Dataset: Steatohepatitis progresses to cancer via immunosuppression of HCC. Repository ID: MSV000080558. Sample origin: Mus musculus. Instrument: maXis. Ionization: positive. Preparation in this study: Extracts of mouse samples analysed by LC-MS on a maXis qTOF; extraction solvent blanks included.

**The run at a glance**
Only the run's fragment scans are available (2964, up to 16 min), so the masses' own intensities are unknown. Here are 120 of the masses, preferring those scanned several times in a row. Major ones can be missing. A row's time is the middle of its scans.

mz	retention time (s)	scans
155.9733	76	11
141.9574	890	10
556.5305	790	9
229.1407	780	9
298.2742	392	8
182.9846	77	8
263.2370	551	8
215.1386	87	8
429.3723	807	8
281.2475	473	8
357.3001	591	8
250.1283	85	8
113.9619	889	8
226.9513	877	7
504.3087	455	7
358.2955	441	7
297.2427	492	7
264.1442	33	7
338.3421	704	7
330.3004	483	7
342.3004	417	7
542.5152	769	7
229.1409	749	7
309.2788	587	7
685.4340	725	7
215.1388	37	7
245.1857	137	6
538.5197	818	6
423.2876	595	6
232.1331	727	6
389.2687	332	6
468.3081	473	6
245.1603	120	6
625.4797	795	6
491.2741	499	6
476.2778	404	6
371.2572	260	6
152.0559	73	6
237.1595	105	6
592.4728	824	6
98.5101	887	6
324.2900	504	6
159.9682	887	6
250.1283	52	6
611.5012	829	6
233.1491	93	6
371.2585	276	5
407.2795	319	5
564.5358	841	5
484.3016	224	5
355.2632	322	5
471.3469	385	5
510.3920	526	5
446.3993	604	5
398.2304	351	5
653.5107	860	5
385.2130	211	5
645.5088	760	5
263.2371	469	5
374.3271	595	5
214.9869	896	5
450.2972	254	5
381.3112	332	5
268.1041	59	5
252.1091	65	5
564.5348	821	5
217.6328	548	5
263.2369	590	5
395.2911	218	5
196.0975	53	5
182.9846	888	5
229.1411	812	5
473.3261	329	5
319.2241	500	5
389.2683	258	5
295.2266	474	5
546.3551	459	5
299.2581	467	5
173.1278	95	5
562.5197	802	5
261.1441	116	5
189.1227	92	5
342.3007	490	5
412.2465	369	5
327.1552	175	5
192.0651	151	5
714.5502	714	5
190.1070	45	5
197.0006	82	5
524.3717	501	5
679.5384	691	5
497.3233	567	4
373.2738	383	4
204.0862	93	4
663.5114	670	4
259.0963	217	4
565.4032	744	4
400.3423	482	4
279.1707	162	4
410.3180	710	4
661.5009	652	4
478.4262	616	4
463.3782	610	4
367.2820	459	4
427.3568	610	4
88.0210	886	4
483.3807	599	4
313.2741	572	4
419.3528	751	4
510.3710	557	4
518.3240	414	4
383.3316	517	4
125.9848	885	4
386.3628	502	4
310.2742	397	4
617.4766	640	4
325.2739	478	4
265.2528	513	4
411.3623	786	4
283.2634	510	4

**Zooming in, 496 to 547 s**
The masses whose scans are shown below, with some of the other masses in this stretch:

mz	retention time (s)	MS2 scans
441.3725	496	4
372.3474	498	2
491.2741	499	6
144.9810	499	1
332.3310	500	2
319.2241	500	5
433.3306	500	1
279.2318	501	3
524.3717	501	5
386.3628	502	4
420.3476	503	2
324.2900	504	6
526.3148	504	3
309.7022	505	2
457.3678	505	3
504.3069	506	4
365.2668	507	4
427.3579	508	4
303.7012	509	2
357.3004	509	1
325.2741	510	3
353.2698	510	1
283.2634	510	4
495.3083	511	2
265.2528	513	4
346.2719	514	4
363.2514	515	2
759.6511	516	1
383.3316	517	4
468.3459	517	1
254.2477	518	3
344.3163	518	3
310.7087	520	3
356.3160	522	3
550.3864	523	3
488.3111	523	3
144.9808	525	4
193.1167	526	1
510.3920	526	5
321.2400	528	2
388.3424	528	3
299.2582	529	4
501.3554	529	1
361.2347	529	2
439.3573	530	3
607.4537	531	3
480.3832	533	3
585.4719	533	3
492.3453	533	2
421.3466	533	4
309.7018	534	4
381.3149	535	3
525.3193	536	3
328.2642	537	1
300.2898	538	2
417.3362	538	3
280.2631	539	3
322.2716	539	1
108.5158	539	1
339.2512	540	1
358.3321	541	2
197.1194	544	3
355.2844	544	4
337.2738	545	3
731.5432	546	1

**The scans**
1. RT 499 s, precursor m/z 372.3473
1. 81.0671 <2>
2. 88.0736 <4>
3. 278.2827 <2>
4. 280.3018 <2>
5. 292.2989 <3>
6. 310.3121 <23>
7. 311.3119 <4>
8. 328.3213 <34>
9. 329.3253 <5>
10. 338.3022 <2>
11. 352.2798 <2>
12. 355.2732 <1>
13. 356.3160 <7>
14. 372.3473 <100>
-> Ion formula C22H46NO3+; adduct and structure open. This scan alone may not settle the call. Confidence 0.92.
Annotated peaks:
278.2827: C19H36N+
292.2989: C20H38N+
328.3213: C20H42NO2+ (C2H4O lost)
356.3160: C21H42NO3+ (CH4 lost)
372.3473: C22H46NO3+ precursor

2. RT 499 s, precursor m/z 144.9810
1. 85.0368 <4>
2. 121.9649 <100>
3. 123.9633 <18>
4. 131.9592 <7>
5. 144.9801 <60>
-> Reads as inorganic or metal-containing ion. Confidence 0.80.

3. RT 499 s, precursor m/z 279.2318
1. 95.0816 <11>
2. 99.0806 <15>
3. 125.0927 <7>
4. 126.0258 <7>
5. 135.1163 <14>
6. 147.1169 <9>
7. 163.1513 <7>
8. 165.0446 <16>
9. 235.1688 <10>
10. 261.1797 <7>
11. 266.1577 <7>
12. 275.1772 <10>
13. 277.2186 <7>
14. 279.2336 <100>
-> By mass alone: 147.1169 C11H15+, 135.1163 C10H15+, 99.0806 C6H11O+. No confident formula. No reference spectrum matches.

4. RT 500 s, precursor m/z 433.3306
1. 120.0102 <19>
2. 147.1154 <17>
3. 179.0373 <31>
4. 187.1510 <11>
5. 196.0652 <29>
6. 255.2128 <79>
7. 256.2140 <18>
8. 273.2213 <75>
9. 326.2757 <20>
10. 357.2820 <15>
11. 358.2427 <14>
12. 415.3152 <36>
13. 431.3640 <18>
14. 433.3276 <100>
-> Ion formula C27H45O4+; adduct and structure open.

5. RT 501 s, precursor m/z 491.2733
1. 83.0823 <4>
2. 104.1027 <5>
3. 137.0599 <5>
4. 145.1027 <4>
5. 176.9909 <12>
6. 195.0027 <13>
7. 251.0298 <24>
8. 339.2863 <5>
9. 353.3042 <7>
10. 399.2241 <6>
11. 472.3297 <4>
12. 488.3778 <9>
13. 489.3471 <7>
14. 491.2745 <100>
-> Tentative composition C22H45NaO8P+. This scan alone may not settle the call.

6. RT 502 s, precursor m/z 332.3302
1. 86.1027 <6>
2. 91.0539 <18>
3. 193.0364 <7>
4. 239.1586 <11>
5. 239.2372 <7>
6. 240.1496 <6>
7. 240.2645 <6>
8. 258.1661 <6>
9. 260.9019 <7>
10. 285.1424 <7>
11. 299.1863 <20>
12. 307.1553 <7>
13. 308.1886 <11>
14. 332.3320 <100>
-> Tentative composition C23H42N+. This scan alone may not settle the call.

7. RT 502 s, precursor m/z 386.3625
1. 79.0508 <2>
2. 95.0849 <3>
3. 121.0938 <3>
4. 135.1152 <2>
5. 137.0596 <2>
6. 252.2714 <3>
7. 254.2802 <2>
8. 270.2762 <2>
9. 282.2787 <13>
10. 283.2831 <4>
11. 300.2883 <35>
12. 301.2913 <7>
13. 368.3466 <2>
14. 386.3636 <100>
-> Ion C23H48NO3+, likely [M+H]+ of C23H47NO3; structure open. Confidence 0.77.
Annotated peaks:
95.0849: C7H11+
282.2787: C18H36NO+ (C5H12O2 lost)
300.2883: C18H38NO2+ (C5H10O lost)
386.3636: C23H48NO3+ precursor

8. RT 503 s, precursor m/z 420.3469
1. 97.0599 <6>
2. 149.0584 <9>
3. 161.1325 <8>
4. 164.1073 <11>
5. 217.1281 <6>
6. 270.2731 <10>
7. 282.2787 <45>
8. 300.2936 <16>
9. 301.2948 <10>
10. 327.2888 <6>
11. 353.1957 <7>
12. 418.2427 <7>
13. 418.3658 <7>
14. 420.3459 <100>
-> Ion formula C26H46NO3+; adduct and structure open. Confidence 0.93.
Annotated peaks:
149.0584: C9H9O2+
161.1325: C12H17+
164.1073: C10H14NO+
282.2787: C18H36NO+ (C8H10O2 lost)
327.2888: C20H39O3+ (C6H7N lost)
420.3459: C26H46NO3+ precursor

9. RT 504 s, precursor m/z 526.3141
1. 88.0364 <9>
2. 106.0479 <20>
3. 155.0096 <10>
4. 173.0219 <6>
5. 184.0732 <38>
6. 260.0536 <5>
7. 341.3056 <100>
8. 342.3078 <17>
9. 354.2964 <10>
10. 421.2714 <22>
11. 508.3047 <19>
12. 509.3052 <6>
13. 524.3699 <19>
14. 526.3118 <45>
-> A weak lead: LPS 18:0, C24H48NO9P, [M+H]+. This scan alone may not settle the call. Confidence 0.69.
Annotated peaks:
155.0096: C3H8O5P+
184.0732: C5H15NO4P+
341.3056: C21H41O3+ (C3H8NO6P lost)
421.2714: C21H42O6P+ (C3H7NO3 lost)
526.3118: C24H49NO9P+ precursor

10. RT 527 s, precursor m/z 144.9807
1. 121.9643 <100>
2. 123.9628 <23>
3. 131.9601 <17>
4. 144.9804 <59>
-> Reads as inorganic or metal-containing ion. Confidence 0.80.

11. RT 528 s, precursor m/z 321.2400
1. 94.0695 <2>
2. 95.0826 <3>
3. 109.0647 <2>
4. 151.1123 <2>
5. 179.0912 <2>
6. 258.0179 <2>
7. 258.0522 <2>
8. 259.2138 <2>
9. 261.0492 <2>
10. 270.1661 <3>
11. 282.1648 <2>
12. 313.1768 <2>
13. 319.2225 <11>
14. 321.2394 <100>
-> Tentative composition C18H34NaO3+.

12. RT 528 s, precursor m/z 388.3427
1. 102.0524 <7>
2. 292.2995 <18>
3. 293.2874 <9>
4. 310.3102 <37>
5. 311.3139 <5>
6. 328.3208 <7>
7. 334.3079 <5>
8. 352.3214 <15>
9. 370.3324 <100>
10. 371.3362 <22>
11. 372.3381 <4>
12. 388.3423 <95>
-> Ion formula C22H46NO4+; adduct and structure open. This scan alone may not settle the call.

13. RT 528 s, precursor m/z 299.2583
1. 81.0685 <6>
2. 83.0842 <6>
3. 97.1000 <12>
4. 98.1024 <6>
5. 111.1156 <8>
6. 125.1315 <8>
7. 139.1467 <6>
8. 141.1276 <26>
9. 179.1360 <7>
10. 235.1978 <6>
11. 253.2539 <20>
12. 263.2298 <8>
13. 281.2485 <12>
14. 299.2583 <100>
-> Ion formula C18H35O3+; adduct and structure open.

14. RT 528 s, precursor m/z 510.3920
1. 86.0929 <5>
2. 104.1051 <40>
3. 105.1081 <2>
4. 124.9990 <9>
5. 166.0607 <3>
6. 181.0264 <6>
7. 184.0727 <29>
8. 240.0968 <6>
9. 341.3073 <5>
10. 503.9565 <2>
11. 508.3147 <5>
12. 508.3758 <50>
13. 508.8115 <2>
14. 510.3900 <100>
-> Ion formula C26H57NO6P+; adduct and structure open.

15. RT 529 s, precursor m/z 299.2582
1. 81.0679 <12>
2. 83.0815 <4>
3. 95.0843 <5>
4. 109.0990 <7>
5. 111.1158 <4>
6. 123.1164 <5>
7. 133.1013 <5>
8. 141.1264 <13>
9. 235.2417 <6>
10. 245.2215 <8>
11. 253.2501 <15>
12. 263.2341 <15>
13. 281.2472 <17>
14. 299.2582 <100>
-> Ion formula C18H35O3+; adduct and structure open. This scan alone may not settle the call.

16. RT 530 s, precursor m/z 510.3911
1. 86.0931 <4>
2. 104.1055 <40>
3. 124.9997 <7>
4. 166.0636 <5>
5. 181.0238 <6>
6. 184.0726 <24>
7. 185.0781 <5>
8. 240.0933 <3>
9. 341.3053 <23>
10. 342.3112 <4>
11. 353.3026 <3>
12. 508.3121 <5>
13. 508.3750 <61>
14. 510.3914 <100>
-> Ion formula C26H57NO6P+; adduct and structure open. This scan alone may not settle the call.

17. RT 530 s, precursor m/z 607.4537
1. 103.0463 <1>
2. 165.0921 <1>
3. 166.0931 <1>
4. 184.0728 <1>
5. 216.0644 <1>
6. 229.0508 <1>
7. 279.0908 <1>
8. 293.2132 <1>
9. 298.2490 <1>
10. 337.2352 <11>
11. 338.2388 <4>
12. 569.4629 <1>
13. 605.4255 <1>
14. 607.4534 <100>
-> Tentative composition C34H64NaO7+. This scan alone may not settle the call. Confidence 0.75.

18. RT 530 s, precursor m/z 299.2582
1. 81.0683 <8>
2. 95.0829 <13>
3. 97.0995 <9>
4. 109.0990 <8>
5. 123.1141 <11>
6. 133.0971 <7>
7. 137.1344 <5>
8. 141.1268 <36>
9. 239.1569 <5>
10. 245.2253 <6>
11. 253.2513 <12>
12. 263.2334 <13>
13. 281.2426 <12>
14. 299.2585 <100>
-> Ion formula C18H35O3+; adduct and structure open.

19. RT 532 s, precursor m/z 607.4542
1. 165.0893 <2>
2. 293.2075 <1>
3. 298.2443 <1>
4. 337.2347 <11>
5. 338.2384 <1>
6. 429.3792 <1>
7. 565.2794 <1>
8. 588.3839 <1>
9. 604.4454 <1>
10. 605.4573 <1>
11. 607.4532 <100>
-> Tentative composition C34H64NaO7+. This scan alone may not settle the call. Confidence 0.75.
Annotated peaks:
293.2075: C16H30NaO3+
607.4532: C34H64NaO7+ precursor

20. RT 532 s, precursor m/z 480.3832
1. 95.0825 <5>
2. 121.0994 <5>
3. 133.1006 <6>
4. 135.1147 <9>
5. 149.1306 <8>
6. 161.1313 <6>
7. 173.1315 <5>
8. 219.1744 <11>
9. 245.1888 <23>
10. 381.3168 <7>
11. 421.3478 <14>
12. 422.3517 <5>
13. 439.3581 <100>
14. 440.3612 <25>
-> Tentative composition C32H50NO2+. This ion alone may not settle the call.

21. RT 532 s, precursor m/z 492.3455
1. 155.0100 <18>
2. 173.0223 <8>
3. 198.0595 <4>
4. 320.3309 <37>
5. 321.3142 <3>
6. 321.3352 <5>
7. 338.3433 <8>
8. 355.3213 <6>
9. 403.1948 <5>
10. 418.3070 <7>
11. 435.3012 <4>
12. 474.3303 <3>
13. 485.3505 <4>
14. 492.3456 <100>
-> A weak lead: LPE O-20:2, C25H50NO6P, [M+H]+. Confidence 0.58.
Annotated peaks:
155.0100: C3H8O5P+
320.3309: C22H42N+ (C3H9O6P lost)
321.3142: C22H41O+ (C3H10NO5P lost)
355.3213: C22H43O3+ (C3H8NO3P lost)
418.3070: C22H45NO4P+ (C3H6O2 lost)
492.3456: C25H51NO6P+ precursor

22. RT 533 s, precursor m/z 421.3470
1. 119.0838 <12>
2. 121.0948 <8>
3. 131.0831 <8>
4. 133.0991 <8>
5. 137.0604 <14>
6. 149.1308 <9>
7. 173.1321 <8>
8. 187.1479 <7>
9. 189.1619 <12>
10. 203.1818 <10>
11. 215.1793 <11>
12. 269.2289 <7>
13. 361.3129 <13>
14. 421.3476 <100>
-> Ion formula C30H45O+; adduct and structure open. This scan alone may not settle the call.

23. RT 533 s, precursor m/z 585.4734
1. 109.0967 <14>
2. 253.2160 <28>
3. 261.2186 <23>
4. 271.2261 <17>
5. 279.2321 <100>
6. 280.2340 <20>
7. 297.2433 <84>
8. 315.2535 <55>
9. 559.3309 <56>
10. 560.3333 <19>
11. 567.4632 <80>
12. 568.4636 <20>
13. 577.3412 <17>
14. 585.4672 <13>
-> Tentative composition C34H65O7+.
Annotated peaks:
253.2160: C16H29O2+
271.2261: C16H31O3+
279.2321: C18H31O2+
315.2535: C18H35O4+
567.4632: C34H63O6+ (H2O lost)
585.4672: C34H65O7+ precursor

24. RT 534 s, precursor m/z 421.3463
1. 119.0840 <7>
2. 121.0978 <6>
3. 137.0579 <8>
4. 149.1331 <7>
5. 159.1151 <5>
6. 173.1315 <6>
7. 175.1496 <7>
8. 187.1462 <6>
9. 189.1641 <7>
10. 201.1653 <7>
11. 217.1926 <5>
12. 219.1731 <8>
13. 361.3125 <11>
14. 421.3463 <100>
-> Ion formula C30H45O+; adduct and structure open.

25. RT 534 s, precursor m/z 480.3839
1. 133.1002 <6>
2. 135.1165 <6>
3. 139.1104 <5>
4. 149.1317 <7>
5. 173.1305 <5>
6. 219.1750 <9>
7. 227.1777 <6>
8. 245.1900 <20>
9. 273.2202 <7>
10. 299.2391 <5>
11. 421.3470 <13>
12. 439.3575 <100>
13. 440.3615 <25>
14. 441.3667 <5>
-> Tentative composition C32H50NO2+. This ion alone may not settle the call. Confidence 0.83.
Annotated peaks:
133.1002: C10H13+
135.1165: C10H15+
139.1104: C9H15O+
149.1317: C11H17+
227.1777: C17H23+
245.1900: C17H25O+
273.2202: C19H29O+
421.3470: C30H45O+ (C2H5NO lost)
439.3575: C30H47O2+ (C2H3N lost)

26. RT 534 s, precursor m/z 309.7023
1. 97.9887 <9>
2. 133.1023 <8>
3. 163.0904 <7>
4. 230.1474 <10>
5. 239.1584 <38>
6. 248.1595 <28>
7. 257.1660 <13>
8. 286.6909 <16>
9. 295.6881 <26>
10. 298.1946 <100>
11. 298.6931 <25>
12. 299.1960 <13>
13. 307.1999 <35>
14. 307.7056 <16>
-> No confident formula. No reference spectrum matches.

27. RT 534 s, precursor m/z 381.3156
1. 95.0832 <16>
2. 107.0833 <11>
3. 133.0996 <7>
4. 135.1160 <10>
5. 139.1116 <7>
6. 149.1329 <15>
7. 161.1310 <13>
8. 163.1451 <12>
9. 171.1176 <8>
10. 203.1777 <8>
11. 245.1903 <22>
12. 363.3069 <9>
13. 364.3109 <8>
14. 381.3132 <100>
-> Tentative composition C27H41O+.

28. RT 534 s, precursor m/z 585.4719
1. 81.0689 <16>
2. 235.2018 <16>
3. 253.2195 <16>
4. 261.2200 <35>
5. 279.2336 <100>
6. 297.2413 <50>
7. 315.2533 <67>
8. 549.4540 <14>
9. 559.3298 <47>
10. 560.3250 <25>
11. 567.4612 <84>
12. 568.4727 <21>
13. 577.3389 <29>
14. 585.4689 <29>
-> Tentative composition C34H65O7+. This scan alone may not settle the call.

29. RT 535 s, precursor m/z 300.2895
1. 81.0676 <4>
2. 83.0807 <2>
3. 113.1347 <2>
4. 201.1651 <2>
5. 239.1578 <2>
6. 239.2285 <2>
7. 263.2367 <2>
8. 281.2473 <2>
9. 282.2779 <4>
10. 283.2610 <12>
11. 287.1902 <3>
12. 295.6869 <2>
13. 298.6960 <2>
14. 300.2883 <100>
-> Ion formula C18H38NO2+; adduct and structure open.

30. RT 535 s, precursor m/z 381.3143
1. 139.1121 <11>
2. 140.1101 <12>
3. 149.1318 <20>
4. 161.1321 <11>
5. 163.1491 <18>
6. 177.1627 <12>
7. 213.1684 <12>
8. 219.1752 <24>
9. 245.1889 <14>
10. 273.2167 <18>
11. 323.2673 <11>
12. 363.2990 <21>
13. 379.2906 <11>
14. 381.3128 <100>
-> Tentative composition C27H41O+. This scan alone may not settle the call.

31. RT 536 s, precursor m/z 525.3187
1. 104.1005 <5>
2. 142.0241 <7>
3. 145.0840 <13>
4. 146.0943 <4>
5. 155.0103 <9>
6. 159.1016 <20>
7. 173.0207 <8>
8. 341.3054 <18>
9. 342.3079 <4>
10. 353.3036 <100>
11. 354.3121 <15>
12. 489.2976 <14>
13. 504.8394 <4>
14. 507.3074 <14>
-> Tentative composition C25H50O9P+. Confidence 0.65.
Annotated peaks:
155.0103: C3H8O5P+
159.1016: C8H15O3+
173.0207: C3H10O6P+
341.3054: C21H41O3+ (C4H9O6P lost)
353.3036: C22H41O3+ (C3H9O6P lost)
489.2976: C25H46O7P+ (2 H2O lost)
507.3074: C25H48O8P+ (H2O lost)

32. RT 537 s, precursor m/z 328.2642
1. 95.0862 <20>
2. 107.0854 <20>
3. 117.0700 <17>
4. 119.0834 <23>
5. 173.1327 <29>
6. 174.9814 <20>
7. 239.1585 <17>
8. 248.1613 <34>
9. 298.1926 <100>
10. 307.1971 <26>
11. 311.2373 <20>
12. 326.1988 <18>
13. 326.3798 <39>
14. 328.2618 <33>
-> Tentative composition C22H34NO+. This scan alone may not settle the call. Some main peaks are unassigned, so the spectrum may be mixed.

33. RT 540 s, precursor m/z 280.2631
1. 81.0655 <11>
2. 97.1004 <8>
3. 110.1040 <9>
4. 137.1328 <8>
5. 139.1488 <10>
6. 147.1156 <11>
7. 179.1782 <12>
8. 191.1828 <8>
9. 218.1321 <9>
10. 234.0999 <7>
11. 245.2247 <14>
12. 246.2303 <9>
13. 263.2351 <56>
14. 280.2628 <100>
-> Ion formula C18H34NO+; adduct and structure open.

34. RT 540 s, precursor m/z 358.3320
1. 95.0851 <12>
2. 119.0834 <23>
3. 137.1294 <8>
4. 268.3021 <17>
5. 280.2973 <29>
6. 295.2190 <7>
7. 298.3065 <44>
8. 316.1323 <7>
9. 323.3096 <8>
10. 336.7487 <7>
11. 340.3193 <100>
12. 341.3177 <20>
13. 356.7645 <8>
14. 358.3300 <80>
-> Tentative composition C21H44NO3+.

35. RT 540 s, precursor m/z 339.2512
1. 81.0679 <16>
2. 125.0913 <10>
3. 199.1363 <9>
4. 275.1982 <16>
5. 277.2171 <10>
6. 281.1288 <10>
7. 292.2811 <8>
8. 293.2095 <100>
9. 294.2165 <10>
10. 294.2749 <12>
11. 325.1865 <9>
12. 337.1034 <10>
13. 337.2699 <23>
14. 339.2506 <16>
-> Ion C20H35O4+, likely [M+H]+ of C20H34O4; structure open. This scan alone may not settle the call. Confidence 0.72.
Annotated peaks:
293.2095: C18H29O3+ (C2H6O lost)
339.2506: C20H35O4+ precursor

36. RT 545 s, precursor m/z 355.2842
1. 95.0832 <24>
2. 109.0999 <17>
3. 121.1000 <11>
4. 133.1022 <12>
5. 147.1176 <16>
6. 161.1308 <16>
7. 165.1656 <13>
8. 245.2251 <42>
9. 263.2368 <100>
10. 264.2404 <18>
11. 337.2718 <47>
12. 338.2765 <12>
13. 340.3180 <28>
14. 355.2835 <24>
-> A weak lead: MG 18:2, C21H38O4, [M+H]+. This scan alone may not settle the call. Confidence 0.69.
Annotated peaks:
109.0999: C8H13+
121.1000: C9H13+
245.2251: C18H29+
263.2368: C18H31O+ (C3H8O3 lost)
337.2718: C21H37O3+ (H2O lost)
355.2835: C21H39O4+ precursor

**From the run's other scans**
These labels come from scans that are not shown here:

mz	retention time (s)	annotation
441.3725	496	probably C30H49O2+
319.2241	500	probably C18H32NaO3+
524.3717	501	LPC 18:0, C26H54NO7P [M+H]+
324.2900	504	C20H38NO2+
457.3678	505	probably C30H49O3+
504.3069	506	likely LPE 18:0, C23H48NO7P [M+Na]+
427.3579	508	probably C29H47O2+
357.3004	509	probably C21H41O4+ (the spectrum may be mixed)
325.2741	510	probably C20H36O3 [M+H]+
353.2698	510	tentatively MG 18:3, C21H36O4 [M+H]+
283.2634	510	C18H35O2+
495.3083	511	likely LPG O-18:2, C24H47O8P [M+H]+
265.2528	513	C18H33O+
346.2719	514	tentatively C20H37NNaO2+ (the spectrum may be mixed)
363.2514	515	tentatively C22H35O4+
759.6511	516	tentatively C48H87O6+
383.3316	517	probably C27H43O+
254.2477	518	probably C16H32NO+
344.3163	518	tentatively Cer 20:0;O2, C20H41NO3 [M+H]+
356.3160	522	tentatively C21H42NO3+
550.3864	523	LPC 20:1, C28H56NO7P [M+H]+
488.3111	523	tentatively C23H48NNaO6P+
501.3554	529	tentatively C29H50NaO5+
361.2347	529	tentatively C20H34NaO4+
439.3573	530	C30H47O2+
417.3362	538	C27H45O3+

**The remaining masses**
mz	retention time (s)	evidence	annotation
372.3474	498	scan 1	probably C22H46NO3+
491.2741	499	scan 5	tentatively C22H45NaO8P+
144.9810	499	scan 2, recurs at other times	probably an inorganic or metal-containing ion (perhaps background, or a peak's tail)
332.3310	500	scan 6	tentatively C23H42N+
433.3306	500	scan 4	probably C27H45O4+
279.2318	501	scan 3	not assigned
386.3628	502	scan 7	probably C23H47NO3 [M+H]+
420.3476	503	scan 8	C26H46NO3+
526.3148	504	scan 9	tentatively LPS 18:0, C24H48NO9P [M+H]+
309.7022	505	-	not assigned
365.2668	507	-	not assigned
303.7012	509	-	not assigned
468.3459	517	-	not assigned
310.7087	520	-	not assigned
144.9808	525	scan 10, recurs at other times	probably an inorganic or metal-containing ion (perhaps background, or a peak's tail)
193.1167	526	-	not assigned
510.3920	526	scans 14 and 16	probably C26H57NO6P+
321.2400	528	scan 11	tentatively C18H34NaO3+
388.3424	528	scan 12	probably C22H46NO4+
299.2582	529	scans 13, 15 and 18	probably C18H35O3+
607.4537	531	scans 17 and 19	tentatively C34H64NaO7+
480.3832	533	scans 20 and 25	tentatively C32H50NO2+
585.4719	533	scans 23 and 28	tentatively C34H65O7+
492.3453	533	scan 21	tentatively LPE O-20:2, C25H50NO6P [M+H]+
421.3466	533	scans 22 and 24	probably C30H45O+
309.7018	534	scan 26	not assigned
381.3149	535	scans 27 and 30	tentatively C27H41O+
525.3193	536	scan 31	tentatively C25H50O9P+
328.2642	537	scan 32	tentatively C22H34NO+ (the spectrum may be mixed)
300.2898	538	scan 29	probably C18H38NO2+
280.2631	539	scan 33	probably C18H34NO+
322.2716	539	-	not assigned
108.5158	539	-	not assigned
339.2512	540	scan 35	probably C20H34O4 [M+H]+
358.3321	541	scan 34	tentatively C21H44NO3+
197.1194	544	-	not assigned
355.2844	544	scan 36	tentatively MG 18:2, C21H38O4 [M+H]+
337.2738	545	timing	probably [M+H-H2O]+ of the molecule that gives 355.2844 (tentatively MG 18:2)
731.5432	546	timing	probably [2M+Na]+ of the molecule that gives 355.2844 (tentatively MG 18:2)

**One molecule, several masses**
- At 544 s, 3 masses probably come from one molecule, tentatively MG 18:2 (C21H38O4): 355.2844 [M+H]+, 337.2738 [M+H-H2O]+ and 731.5432 [2M+Na]+.